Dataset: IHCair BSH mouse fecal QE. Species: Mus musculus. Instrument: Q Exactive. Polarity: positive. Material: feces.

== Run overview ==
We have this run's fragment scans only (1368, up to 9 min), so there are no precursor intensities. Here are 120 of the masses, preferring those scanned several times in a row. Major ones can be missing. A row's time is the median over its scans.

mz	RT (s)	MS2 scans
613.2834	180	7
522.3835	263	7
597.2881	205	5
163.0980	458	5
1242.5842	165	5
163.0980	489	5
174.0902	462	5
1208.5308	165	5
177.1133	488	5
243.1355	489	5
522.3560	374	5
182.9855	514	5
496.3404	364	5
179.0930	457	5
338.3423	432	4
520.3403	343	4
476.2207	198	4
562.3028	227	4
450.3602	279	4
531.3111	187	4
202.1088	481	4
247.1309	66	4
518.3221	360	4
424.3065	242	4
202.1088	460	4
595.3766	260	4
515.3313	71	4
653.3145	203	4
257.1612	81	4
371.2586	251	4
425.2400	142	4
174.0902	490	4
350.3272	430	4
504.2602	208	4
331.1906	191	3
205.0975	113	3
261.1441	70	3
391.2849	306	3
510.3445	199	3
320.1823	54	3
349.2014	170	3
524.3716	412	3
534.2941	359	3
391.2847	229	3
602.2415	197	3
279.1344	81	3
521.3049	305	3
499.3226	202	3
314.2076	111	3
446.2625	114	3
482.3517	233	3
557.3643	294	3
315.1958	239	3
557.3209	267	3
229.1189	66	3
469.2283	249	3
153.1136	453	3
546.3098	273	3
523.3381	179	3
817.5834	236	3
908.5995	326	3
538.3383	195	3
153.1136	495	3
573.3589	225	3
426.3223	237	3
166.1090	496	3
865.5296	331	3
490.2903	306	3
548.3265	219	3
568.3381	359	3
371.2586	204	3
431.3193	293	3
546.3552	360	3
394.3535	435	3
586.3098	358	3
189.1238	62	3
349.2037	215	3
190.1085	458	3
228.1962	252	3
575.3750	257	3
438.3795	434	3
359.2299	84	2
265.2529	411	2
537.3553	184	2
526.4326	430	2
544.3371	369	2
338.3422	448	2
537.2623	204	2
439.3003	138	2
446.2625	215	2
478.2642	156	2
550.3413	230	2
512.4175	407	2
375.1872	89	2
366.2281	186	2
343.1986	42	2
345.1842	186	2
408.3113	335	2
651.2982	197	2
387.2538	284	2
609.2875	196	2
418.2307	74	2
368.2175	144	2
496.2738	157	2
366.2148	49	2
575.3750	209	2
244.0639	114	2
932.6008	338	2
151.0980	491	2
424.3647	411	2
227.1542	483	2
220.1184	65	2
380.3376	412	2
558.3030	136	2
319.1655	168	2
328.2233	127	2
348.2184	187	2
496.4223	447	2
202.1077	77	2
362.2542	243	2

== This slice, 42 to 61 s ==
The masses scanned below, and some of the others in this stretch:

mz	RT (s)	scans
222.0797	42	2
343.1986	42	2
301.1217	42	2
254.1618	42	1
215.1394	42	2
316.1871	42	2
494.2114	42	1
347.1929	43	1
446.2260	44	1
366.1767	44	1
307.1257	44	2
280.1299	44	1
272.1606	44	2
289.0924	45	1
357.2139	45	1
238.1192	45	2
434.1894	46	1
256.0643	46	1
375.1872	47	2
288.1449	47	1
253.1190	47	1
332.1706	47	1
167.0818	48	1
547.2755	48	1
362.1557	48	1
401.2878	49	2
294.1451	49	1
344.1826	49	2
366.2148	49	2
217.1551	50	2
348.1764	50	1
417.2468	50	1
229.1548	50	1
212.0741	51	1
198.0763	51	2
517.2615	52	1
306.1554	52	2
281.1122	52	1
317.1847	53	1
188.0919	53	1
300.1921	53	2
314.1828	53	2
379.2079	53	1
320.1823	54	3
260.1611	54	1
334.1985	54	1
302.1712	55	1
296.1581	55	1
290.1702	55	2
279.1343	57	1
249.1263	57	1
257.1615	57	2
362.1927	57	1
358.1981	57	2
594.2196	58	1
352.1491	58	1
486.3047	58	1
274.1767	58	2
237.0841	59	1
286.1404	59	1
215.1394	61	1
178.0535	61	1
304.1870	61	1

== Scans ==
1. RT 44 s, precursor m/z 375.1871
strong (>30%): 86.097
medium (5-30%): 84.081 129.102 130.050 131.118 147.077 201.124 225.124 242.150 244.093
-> Tentatively Ile-Asp-Gln, CCC(C)C(N)C(=O)NC(CC(=O)O)C(=O)NC(CCC(N)=O)C(=O)O or a related isomer (C15H26N4O7, [M+H]+). Estimated probability 0.50.
Fragment ions:
- 84.081 C5H10N+
- 86.097 C5H12N+
- 129.102 C6H13N2O+
- 130.050 C5H8NO3+
- 131.118 C6H15N2O+
- 147.077 C5H11N2O3+
- 201.124 C9H17N2O3+
- 225.124 C11H17N2O3+
- 242.150 C11H20N3O3+
- 244.093 C9H14N3O5+

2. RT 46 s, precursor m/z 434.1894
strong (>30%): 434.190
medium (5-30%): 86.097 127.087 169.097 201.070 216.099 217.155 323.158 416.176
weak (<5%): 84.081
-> C17H32N5O4S2+; most likely C17H31N5O4S2 as [M+H]+. No structure assigned. This scan alone may not settle the call. Estimated probability 0.80.
Fragment ions:
- 84.081 C5H10N+
- 86.097 C5H12N+
- 127.087 C6H11N2O+
- 169.097 C8H13N2O2+
- 216.099 C8H14N3O4+
- 217.155 C10H21N2O3+
- 323.158 C12H27N4O2S2+
- 434.190 precursor

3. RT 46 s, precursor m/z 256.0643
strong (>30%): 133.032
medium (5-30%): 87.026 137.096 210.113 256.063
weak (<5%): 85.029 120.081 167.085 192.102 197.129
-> Formula candidates: C11H14NO4S+, score 0.61. If right, neutral C11H13NO4S, [M+H]+. Assuming C11H14NO4S+: fragment formulas: 137.096 C9H13O+, 133.032 C5H9O2S+, 120.081 C8H10N+, 87.026 C4H7S+.

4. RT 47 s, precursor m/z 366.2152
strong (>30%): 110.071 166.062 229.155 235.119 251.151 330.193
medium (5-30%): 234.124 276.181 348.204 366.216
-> C17H28N5O4+; most likely C17H27N5O4 as [M+H]+. No structure assigned. Estimated probability 0.91.
Fragment ions:
- 110.071 C5H8N3+
- 166.062 C7H8N3O2+
- 229.155 C11H21N2O3+
- 234.124 C12H16N3O2+
- 235.119 C11H15N4O2+
- 251.151 C12H19N4O2+
- 276.181 C14H22N5O+ (loss of C3H6O3)
- 330.193 C17H24N5O2+ (loss of 2 H2O)
- 348.204 C17H26N5O3+ (loss of H2O)
- 366.216 precursor
Candidates for C17H27N5O4 [M+H]+, with the chance of each:
- CC(C)CC(NC(=O)C1CCCN1C(=O)C(N)Cc1cnc[nH]1)C(=O)O 0.28
- CCC(C)C(NC(=O)C1CCCN1C(=O)C(N)Cc1cnc[nH]1)C(=O)O 0.17
- none of these 0.55

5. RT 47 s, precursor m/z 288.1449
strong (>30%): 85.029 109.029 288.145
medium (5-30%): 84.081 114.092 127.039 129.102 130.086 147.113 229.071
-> Ion formula C13H22NO6+; adduct and structure open. Estimated probability 0.97. Likely class: Fatty Acyls.
Fragment ions:
- 84.081 C5H10N+
- 85.029 C4H5O2+
- 109.029 C6H5O2+
- 114.092 C6H12NO+
- 127.039 C6H7O3+
- 130.086 C6H12NO2+
- 229.071 C10H13O6+ (loss of C3H9N)
- 288.145 precursor

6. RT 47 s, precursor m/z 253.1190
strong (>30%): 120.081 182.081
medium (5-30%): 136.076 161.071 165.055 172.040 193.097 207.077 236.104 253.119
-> Tentatively H-Phe-Ser-OH, NC(Cc1ccccc1)C(=O)NC(CO)C(=O)O or a related isomer (C12H16N2O4, [M+H]+). Estimated probability 0.52. Likely class: Carboxylic acids and derivatives.
Fragment ions:
- 120.081 C8H10N+
- 136.076 C8H10NO+
- 161.071 C9H9N2O+ (loss of C3H8O3)
- 165.055 C9H9O3+ (loss of C3H8N2O)
- 172.040 C10H6NO2+
- 182.081 C9H12NO3+ (loss of C3H5NO)
- 193.097 C10H13N2O2+ (loss of C2H4O2)
- 207.077 C10H11N2O3+ (loss of C2H6O)
- 253.119 precursor
Candidates for C12H16N2O4 [M+H]+, with the chance of each:
- H-Phe-Ser-OH, NC(Cc1ccccc1)C(=O)NC(CO)C(=O)O 0.40
- CC(N)C(=O)NC(Cc1ccc(O)cc1)C(=O)O 0.07
- none of these 0.53

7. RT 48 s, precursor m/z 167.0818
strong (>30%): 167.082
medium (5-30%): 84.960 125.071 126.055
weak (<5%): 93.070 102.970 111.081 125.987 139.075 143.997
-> Tentative composition C8H11N2O2+. This scan alone may not settle the call.

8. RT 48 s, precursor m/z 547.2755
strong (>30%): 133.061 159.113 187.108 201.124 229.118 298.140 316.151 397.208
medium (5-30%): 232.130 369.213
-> By mass alone: 159.113 C7H15N2O2+.

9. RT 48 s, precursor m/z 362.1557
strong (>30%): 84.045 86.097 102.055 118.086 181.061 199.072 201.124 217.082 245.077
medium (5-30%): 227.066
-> Tentatively Asp-Glu-Val, CC(C)C(NC(=O)C(CCC(=O)O)NC(=O)C(N)CC(=O)O)C(=O)O or a related isomer (C14H23N3O8, [M+H]+). Estimated probability 0.62.
Fragment ions:
- 84.045 C4H6NO+
- 86.097 C5H12N+
- 102.055 C4H8NO2+
- 118.086 C5H12NO2+
- 181.061 C8H9N2O3+
- 199.072 C8H11N2O4+
- 201.124 C9H17N2O3+
- 217.082 C8H13N2O5+
- 227.066 C9H11N2O5+
- 245.077 C9H13N2O6+

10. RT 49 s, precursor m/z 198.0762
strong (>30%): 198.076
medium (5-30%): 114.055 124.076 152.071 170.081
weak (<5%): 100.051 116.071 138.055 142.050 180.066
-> [M+H-H2O]+ of C9H13NO5, probably Succinyl-L-proline, O=C(O)CCC(=O)N1CCCC1C(=O)O. Estimated probability 0.78.
Fragment ions:
- 114.055 C5H8NO2+ from *N1CCCC1C(=O)O
- 116.071 C5H10NO2+ from *N1CCCC1C(=O)O
- 124.076 C7H10NO+ (loss of C2H2O3)
- 138.055 C7H8NO2+ (loss of C2H4O2)
- 142.050 C6H8NO3+ from *C(=O)N1CCCC1C(=O)O
- 152.071 C8H10NO2+ (loss of CH2O2)
- 170.081 C8H12NO3+ (loss of CO)
- 180.066 C9H10NO3+ (loss of H2O)
- 198.076 precursor
Candidates for C9H13NO5 [M+H-H2O]+, with the chance of each:
- Succinyl-L-proline, O=C(O)CCC(=O)N1CCCC1C(=O)O 0.78
- none of these 0.22

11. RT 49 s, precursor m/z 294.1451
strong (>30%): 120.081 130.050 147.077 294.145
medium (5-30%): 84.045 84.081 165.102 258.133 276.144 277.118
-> Level 3: C14H19N3O4 | [M+H]+ | Phe-Gln or isomer | NC(=O)CCC(NC(=O)C(N)Cc1ccccc1)C(=O)O.
Fragment ions:
- 84.045 C4H6NO+
- 84.081 C5H10N+
- 120.081 C8H10N+
- 130.050 C5H8NO3+
- 147.077 C5H11N2O3+
- 165.102 C9H13N2O+
- 277.118 C14H17N2O4+ (loss of NH3)
- 294.145 precursor

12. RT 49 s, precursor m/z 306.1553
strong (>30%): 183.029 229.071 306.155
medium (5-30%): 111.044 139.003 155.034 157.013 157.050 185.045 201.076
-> Tentative composition C13H24NO7+. Estimated probability 0.71.
Fragment ions:
- 111.044 C6H7O2+
- 155.034 C7H7O4+
- 157.013 C6H5O5+
- 157.050 C7H9O4+
- 201.076 C9H13O5+
- 229.071 C10H13O6+
- 306.155 precursor

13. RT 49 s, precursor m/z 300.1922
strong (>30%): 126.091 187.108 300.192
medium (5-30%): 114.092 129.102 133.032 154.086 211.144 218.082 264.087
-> C14H26N3O4+; most likely C14H25N3O4 as [M+H]+. No structure assigned. Estimated probability 0.95.
Fragment ions:
- 114.092 C6H12NO+
- 126.091 C7H12NO+
- 129.102 C6H13N2O+
- 154.086 C8H12NO2+
- 187.108 C8H15N2O3+
- 211.144 C11H19N2O2+ (loss of C3H7NO2)
- 300.192 precursor

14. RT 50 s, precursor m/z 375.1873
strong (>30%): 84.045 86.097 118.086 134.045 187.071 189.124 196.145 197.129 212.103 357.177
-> Tentatively Asp-Leu-Gln, CC(C)CC(NC(=O)C(N)CC(=O)O)C(=O)NC(CCC(N)=O)C(=O)O or a related isomer (C15H26N4O7, [M+H]+). Estimated probability 0.50.
Fragment ions:
- 84.045 C4H6NO+
- 86.097 C5H12N+
- 118.086 C5H12NO2+
- 134.045 C4H8NO4+
- 187.071 C7H11N2O4+
- 189.124 C8H17N2O3+
- 196.145 C10H18N3O+
- 197.129 C10H17N2O2+
- 212.103 C9H14N3O3+
- 357.177 C15H25N4O6+ (loss of H2O)

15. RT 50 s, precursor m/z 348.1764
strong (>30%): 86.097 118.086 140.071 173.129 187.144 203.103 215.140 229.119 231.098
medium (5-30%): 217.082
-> C14H26N3O7+; most likely C14H25N3O7 as [M+H]+. No structure assigned. Estimated probability 0.97.
Fragment ions:
- 86.097 C5H12N+
- 118.086 C5H12NO2+
- 140.071 C7H10NO2+
- 173.129 C8H17N2O2+
- 187.144 C9H19N2O2+
- 203.103 C8H15N2O4+
- 215.140 C10H19N2O3+
- 217.082 C8H13N2O5+
- 229.119 C10H17N2O4+
- 231.098 C9H15N2O5+
Candidates for C14H25N3O7 [M+H]+, with the chance of each:
- Thr-Glu-Val, CC(C)C(NC(=O)C(CCC(=O)O)NC(=O)C(N)C(C)O)C(=O)O 0.16
- Ile-Asp-Thr, CCC(C)C(N)C(=O)NC(CC(=O)O)C(=O)NC(C(=O)O)C(C)O 0.03
- none of these 0.81

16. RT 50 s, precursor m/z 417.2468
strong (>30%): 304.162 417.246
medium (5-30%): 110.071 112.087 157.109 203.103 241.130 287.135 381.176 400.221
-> C17H33N6O6+; most likely C17H32N6O6 as [M+H]+. No structure assigned. Estimated probability 0.96.
Fragment ions:
- 110.071 C5H8N3+
- 112.087 C5H10N3+
- 157.109 C6H13N4O+
- 203.103 C8H15N2O4+
- 241.130 C10H17N4O3+
- 287.135 C11H19N4O5+
- 304.162 C11H22N5O5+
- 400.221 C17H30N5O6+ (loss of NH3)
- 417.246 precursor

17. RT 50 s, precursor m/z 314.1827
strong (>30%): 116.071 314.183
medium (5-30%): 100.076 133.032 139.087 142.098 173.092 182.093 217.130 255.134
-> C13H24N5O4+; most likely C13H23N5O4 as [M+H]+. No structure assigned. Estimated probability 1.00. Likely class: Carboxylic acids and derivatives.
Fragment ions:
- 100.076 C5H10NO+
- 116.071 C5H10NO2+
- 139.087 C7H11N2O+
- 142.098 C6H12N3O+
- 173.092 C7H13N2O3+
- 182.093 C8H12N3O2+
- 217.130 C8H17N4O3+ (loss of C5H7NO)
- 255.134 C12H19N2O4+ (loss of CH5N3)
- 314.183 precursor
Candidates for C13H23N5O4 [M+H]+, with the chance of each:
- NC(N)=NCCCCC(=O)NCC(=O)N1CCCC1C(=O)O (in silico) 0.20
- none of these 0.80

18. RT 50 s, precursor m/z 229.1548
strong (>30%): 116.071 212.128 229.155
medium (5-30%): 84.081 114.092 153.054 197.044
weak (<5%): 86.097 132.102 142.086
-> Ion formula C11H21N2O3+; adduct and structure open. Estimated probability 1.00. Likely class: Carboxylic acids and derivatives.
Fragment ions:
- 84.081 C5H10N+
- 86.097 C5H12N+
- 114.092 C6H12NO+
- 116.071 C5H10NO2+
- 132.102 C6H14NO2+ (loss of C5H7NO)
- 142.086 C7H12NO2+ (loss of C4H9NO)
- 212.128 C11H18NO3+ (loss of NH3)
- 229.155 precursor

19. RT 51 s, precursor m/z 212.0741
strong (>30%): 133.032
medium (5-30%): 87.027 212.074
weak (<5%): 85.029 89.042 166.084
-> C10H14NO2S+; most likely C10H14NO2S as [M]+. No structure assigned. Estimated probability 0.88.
Fragment ions:
- 87.027 C4H7S+
- 89.042 C4H9S+
- 133.032 C5H9O2S+ (loss of C5H5N)
- 212.074 precursor
Candidates for C10H14NO2S [M]+, with the chance of each:
- CSCCC(C(=O)O)[n+]1ccccc1 (in silico) 0.23
- none of these 0.77

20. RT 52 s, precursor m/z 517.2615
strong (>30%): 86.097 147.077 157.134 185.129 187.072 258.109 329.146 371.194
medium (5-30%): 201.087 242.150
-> Tentative composition C21H37N6O9+. Estimated probability 0.56.
Fragment ions:
- 86.097 C5H12N+
- 147.077 C5H11N2O3+
- 157.134 C8H17N2O+
- 185.129 C9H17N2O2+
- 187.072 C7H11N2O4+
- 201.087 C8H13N2O4+
- 242.150 C11H20N3O3+
- 258.109 C10H16N3O5+
- 329.146 C13H21N4O6+
- 371.194 C16H27N4O6+

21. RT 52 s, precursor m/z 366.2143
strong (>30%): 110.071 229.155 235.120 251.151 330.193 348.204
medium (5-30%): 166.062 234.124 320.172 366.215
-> C17H28N5O4+; most likely C17H27N5O4 as [M+H]+. No structure assigned. Estimated probability 0.80.
Fragment ions:
- 110.071 C5H8N3+
- 166.062 C7H8N3O2+
- 229.155 C11H21N2O3+
- 234.124 C12H16N3O2+
- 235.120 C11H15N4O2+
- 251.151 C12H19N4O2+
- 320.172 C15H22N5O3+ (loss of C2H6O)
- 330.193 C17H24N5O2+ (loss of 2 H2O)
- 348.204 C17H26N5O3+ (loss of H2O)
- 366.215 precursor

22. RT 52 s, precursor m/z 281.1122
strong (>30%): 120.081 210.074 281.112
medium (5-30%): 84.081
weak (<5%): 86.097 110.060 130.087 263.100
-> By mass alone: 120.081 C8H10N+, 84.081 C5H10N+.

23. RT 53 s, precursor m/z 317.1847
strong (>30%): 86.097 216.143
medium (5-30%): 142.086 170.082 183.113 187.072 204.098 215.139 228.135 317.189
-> By mass alone: 170.082 C8H12NO3+, 142.086 C7H12NO2+, 86.097 C5H12N+.

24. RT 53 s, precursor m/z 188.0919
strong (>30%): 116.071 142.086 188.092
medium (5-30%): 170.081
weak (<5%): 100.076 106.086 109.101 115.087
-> C8H14NO4+; most likely C8H13NO4 as [M+H]+. No structure assigned. Estimated probability 0.93. Likely class: Carboxylic acids and derivatives.
Fragment ions:
- 100.076 C5H10NO+ (loss of C3H4O3)
- 116.071 C5H10NO2+ (loss of C3H4O2)
- 142.086 C7H12NO2+ (loss of CH2O2)
- 170.081 C8H12NO3+ (loss of H2O)
- 188.092 precursor

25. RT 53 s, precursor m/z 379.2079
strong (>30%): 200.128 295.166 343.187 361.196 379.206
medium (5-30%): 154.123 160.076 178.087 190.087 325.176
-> C16H31N2O8+; most likely C16H30N2O8 as [M+H]+. No structure assigned. Estimated probability 0.97. Likely class: Carboxylic acids and derivatives.
Fragment ions:
- 154.123 C9H16NO+
- 160.076 C10H10NO+
- 178.087 C10H12NO2+
- 190.087 C11H12NO2+
- 200.128 C10H18NO3+
- 295.166 C15H23N2O4+
- 325.176 C16H25N2O5+ (loss of 3 H2O)
- 343.187 C16H27N2O6+ (loss of 2 H2O)
- 361.196 C16H29N2O7+ (loss of H2O)
- 379.206 precursor
Candidates for C16H30N2O8 [M+H]+, with the chance of each:
- CC(C)C(NC(=O)CCCCNCC(=O)C(O)C(O)C(O)CO)C(=O)O (in silico) 0.19
- none of these 0.81

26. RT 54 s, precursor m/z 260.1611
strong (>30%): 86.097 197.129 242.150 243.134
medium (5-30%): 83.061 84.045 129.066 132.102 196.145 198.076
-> C11H22N3O4+; most likely C11H21N3O4 as [M+H]+. No structure assigned. Estimated probability 0.98. Likely class: Carboxylic acids and derivatives.
Fragment ions:
- 83.061 C4H7N2+
- 84.045 C4H6NO+
- 86.097 C5H12N+
- 129.066 C5H9N2O2+
- 132.102 C6H14NO2+
- 196.145 C10H18N3O+ (loss of CH2O2 + H2O)
- 197.129 C10H17N2O2+ (loss of CH5NO2)
- 242.150 C11H20N3O3+ (loss of H2O)
- 243.134 C11H19N2O4+ (loss of NH3)
Candidates for C11H21N3O4 [M+H]+, with the chance of each:
- Gln-Ile, CCC(C)C(NC(=O)C(N)CCC(N)=O)C(=O)O 0.10
- Gln-Leu, CC(C)CC(NC(=O)C(N)CCC(N)=O)C(=O)O 0.06
- none of these 0.84

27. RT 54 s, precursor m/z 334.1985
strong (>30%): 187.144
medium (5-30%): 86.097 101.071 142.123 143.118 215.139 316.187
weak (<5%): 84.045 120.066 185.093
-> C14H28N3O6+; most likely C14H27N3O6 as [M+H]+. No structure assigned. Estimated probability 0.99. Likely class: Polypeptides.
Fragment ions:
- 86.097 C5H12N+
- 101.071 C4H9N2O+
- 142.123 C8H16NO+
- 143.118 C7H15N2O+
- 187.144 C9H19N2O2+
- 215.139 C10H19N2O3+
- 316.187 C14H26N3O5+ (loss of H2O)
Candidates for C14H27N3O6 [M+H]+, with the chance of each:
- Thr-Leu-Thr, CC(C)CC(NC(=O)C(N)C(C)O)C(=O)NC(C(=O)O)C(C)O 0.19
- Thr-Ile-Thr, CCC(C)C(NC(=O)C(N)C(C)O)C(=O)NC(C(=O)O)C(C)O 0.11
- none of these 0.70

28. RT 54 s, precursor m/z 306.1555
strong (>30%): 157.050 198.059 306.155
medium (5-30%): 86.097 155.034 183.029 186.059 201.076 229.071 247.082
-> Tentative composition C13H24NO7+. This scan alone may not settle the call. Estimated probability 0.77.
Fragment ions:
- 86.097 C5H12N+
- 155.034 C7H7O4+
- 157.050 C7H9O4+
- 201.076 C9H13O5+
- 229.071 C10H13O6+
- 247.082 C10H15O7+ (loss of C3H9N)
- 306.155 precursor

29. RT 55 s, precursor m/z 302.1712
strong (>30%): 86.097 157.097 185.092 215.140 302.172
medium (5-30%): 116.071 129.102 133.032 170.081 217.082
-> Tentatively Ser-Pro-Val, CC(C)C(NC(=O)C1CCCN1C(=O)C(N)CO)C(=O)O or a related isomer (C13H23N3O5, [M+H]+). Estimated probability 0.67. Likely class: Carboxylic acids and derivatives.
Fragment ions:
- 86.097 C5H12N+
- 116.071 C5H10NO2+
- 129.102 C6H13N2O+
- 157.097 C7H13N2O2+
- 170.081 C8H12NO3+
- 185.092 C8H13N2O3+
- 215.140 C10H19N2O3+ (loss of C3H5NO2)
- 217.082 C8H13N2O5+ (loss of C5H11N)
- 302.172 precursor

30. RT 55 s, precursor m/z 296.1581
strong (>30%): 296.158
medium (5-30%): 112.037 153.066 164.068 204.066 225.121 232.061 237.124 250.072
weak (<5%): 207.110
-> Tentative composition C12H23N3NaO4+. Estimated probability 0.52.
Fragment ions:
- 112.037 C3H7NNaO2+
- 153.066 C7H9N2O2+
- 164.068 C7H11NNaO2+
- 207.110 C9H16N2NaO2+ (loss of C3H7NO2)
- 225.121 C9H18N2NaO3+ (loss of C3H5NO)
- 237.124 C12H17N2O3+
- 296.158 precursor
Candidates for C12H23N3O4 [M+Na]+, with the chance of each:
- Ala-Leu-Ala, CC(C)CC(NC(=O)C(C)N)C(=O)NC(C)C(=O)O 0.19
- none of these 0.81

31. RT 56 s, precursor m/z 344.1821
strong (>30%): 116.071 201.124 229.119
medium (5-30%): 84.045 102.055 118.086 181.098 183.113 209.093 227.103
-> Likely Glu-Val-Pro, CC(C)C(NC(=O)C(N)CCC(=O)O)C(=O)N1CCCC1C(=O)O or a close isomer (C15H25N3O6, [M+H]+). Estimated probability 0.72. Likely class: Carboxylic acids and derivatives.
Fragment ions:
- 84.045 C4H6NO+
- 102.055 C4H8NO2+
- 116.071 C5H10NO2+
- 118.086 C5H12NO2+
- 181.098 C9H13N2O2+
- 183.113 C9H15N2O2+
- 201.124 C9H17N2O3+
- 209.093 C10H13N2O3+
- 227.103 C10H15N2O4+
- 229.119 C10H17N2O4+

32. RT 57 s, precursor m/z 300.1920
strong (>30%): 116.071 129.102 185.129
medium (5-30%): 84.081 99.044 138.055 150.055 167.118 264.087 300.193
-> C14H26N3O4+; most likely C14H25N3O4 as [M+H]+. No structure assigned. Estimated probability 0.71.
Fragment ions:
- 84.081 C5H10N+
- 99.044 C5H7O2+
- 116.071 C5H10NO2+
- 129.102 C6H13N2O+
- 138.055 C7H8NO2+
- 150.055 C8H8NO2+
- 167.118 C9H15N2O+
- 185.129 C9H17N2O2+
- 300.193 precursor

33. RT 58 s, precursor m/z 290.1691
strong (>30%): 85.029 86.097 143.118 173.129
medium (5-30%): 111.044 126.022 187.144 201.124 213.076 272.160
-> By mass alone: 86.097 C5H12N+, 85.029 C4H5O2+.

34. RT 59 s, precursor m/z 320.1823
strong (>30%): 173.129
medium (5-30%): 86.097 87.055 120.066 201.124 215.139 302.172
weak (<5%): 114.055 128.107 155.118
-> C13H26N3O6+; most likely C13H25N3O6 as [M+H]+. No structure assigned. Estimated probability 0.97. Likely class: Polypeptides.
Fragment ions:
- 86.097 C5H12N+
- 87.055 C3H7N2O+
- 120.066 C4H10NO3+
- 173.129 C8H17N2O2+
- 201.124 C9H17N2O3+
- 215.139 C10H19N2O3+
- 302.172 C13H24N3O5+ (loss of H2O)

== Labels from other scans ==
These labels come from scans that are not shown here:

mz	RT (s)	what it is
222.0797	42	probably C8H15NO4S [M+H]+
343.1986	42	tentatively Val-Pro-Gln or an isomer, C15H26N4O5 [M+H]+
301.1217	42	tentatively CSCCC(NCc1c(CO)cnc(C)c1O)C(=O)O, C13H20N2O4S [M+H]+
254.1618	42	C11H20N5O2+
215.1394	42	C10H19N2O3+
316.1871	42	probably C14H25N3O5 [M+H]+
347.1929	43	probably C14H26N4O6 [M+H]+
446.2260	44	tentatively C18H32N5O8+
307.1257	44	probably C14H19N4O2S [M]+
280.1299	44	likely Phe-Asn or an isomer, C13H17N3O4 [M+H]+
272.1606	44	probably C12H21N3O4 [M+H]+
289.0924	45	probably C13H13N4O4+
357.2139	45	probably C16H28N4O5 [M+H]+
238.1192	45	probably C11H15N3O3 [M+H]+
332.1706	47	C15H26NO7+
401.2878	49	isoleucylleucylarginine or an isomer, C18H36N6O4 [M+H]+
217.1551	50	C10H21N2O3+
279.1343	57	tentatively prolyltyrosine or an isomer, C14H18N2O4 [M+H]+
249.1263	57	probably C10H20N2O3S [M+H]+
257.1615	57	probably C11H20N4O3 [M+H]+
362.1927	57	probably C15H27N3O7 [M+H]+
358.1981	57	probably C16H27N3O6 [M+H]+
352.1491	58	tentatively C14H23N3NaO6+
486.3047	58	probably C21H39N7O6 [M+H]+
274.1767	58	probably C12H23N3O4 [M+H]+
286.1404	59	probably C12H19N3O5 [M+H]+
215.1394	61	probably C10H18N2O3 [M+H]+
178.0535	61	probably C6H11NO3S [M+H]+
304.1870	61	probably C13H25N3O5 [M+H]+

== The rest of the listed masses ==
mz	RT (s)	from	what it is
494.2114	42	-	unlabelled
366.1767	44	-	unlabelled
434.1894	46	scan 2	probably C17H31N5O4S2 [M+H]+
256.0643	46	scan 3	unlabelled
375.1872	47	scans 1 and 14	tentatively Ile-Asp-Gln or an isomer, C15H26N4O7 [M+H]+
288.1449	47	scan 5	C13H22NO6+
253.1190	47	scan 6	tentatively H-Phe-Ser-OH or an isomer, C12H16N2O4 [M+H]+
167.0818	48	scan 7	tentatively C8H11N2O2+
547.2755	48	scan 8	unlabelled
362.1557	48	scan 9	tentatively Asp-Glu-Val or an isomer, C14H23N3O8 [M+H]+
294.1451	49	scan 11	tentatively Phe-Gln or an isomer, C14H19N3O4 [M+H]+
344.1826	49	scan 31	likely Glu-Val-Pro or an isomer, C15H25N3O6 [M+H]+
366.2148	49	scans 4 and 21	probably C17H27N5O4 [M+H]+
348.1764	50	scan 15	probably C14H25N3O7 [M+H]+
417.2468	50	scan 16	probably C17H32N6O6 [M+H]+
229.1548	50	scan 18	C11H21N2O3+
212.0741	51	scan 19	probably C10H14NO2S [M]+
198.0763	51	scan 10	likely Succinyl-L-proline, C9H13NO5 [M+H-H2O]+
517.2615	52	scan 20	tentatively C21H37N6O9+
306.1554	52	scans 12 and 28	tentatively C13H24NO7+
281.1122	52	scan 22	unlabelled
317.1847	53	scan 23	unlabelled
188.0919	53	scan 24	probably C8H13NO4 [M+H]+
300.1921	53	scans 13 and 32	probably C14H25N3O4 [M+H]+
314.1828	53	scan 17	probably C13H23N5O4 [M+H]+
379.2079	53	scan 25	probably C16H30N2O8 [M+H]+
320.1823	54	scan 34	probably C13H25N3O6 [M+H]+
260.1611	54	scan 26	probably C11H21N3O4 [M+H]+
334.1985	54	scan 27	probably C14H27N3O6 [M+H]+
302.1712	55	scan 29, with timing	tentatively Ser-Pro-Val or an isomer, C13H23N3O5 [M+H]+, though it may just be [M+H-H2O]+ of the molecule that gives 320.1823 (C13H25N3O6)
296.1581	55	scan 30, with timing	probably [M+Na]+ of the molecule that gives 274.1767 (C12H23N3O4)
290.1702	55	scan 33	unlabelled
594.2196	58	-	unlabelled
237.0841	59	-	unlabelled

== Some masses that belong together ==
- At 58 s, 2 masses probably come from one molecule, C12H23N3O4: 274.1767 [M+H]+ and 296.1581 [M+Na]+.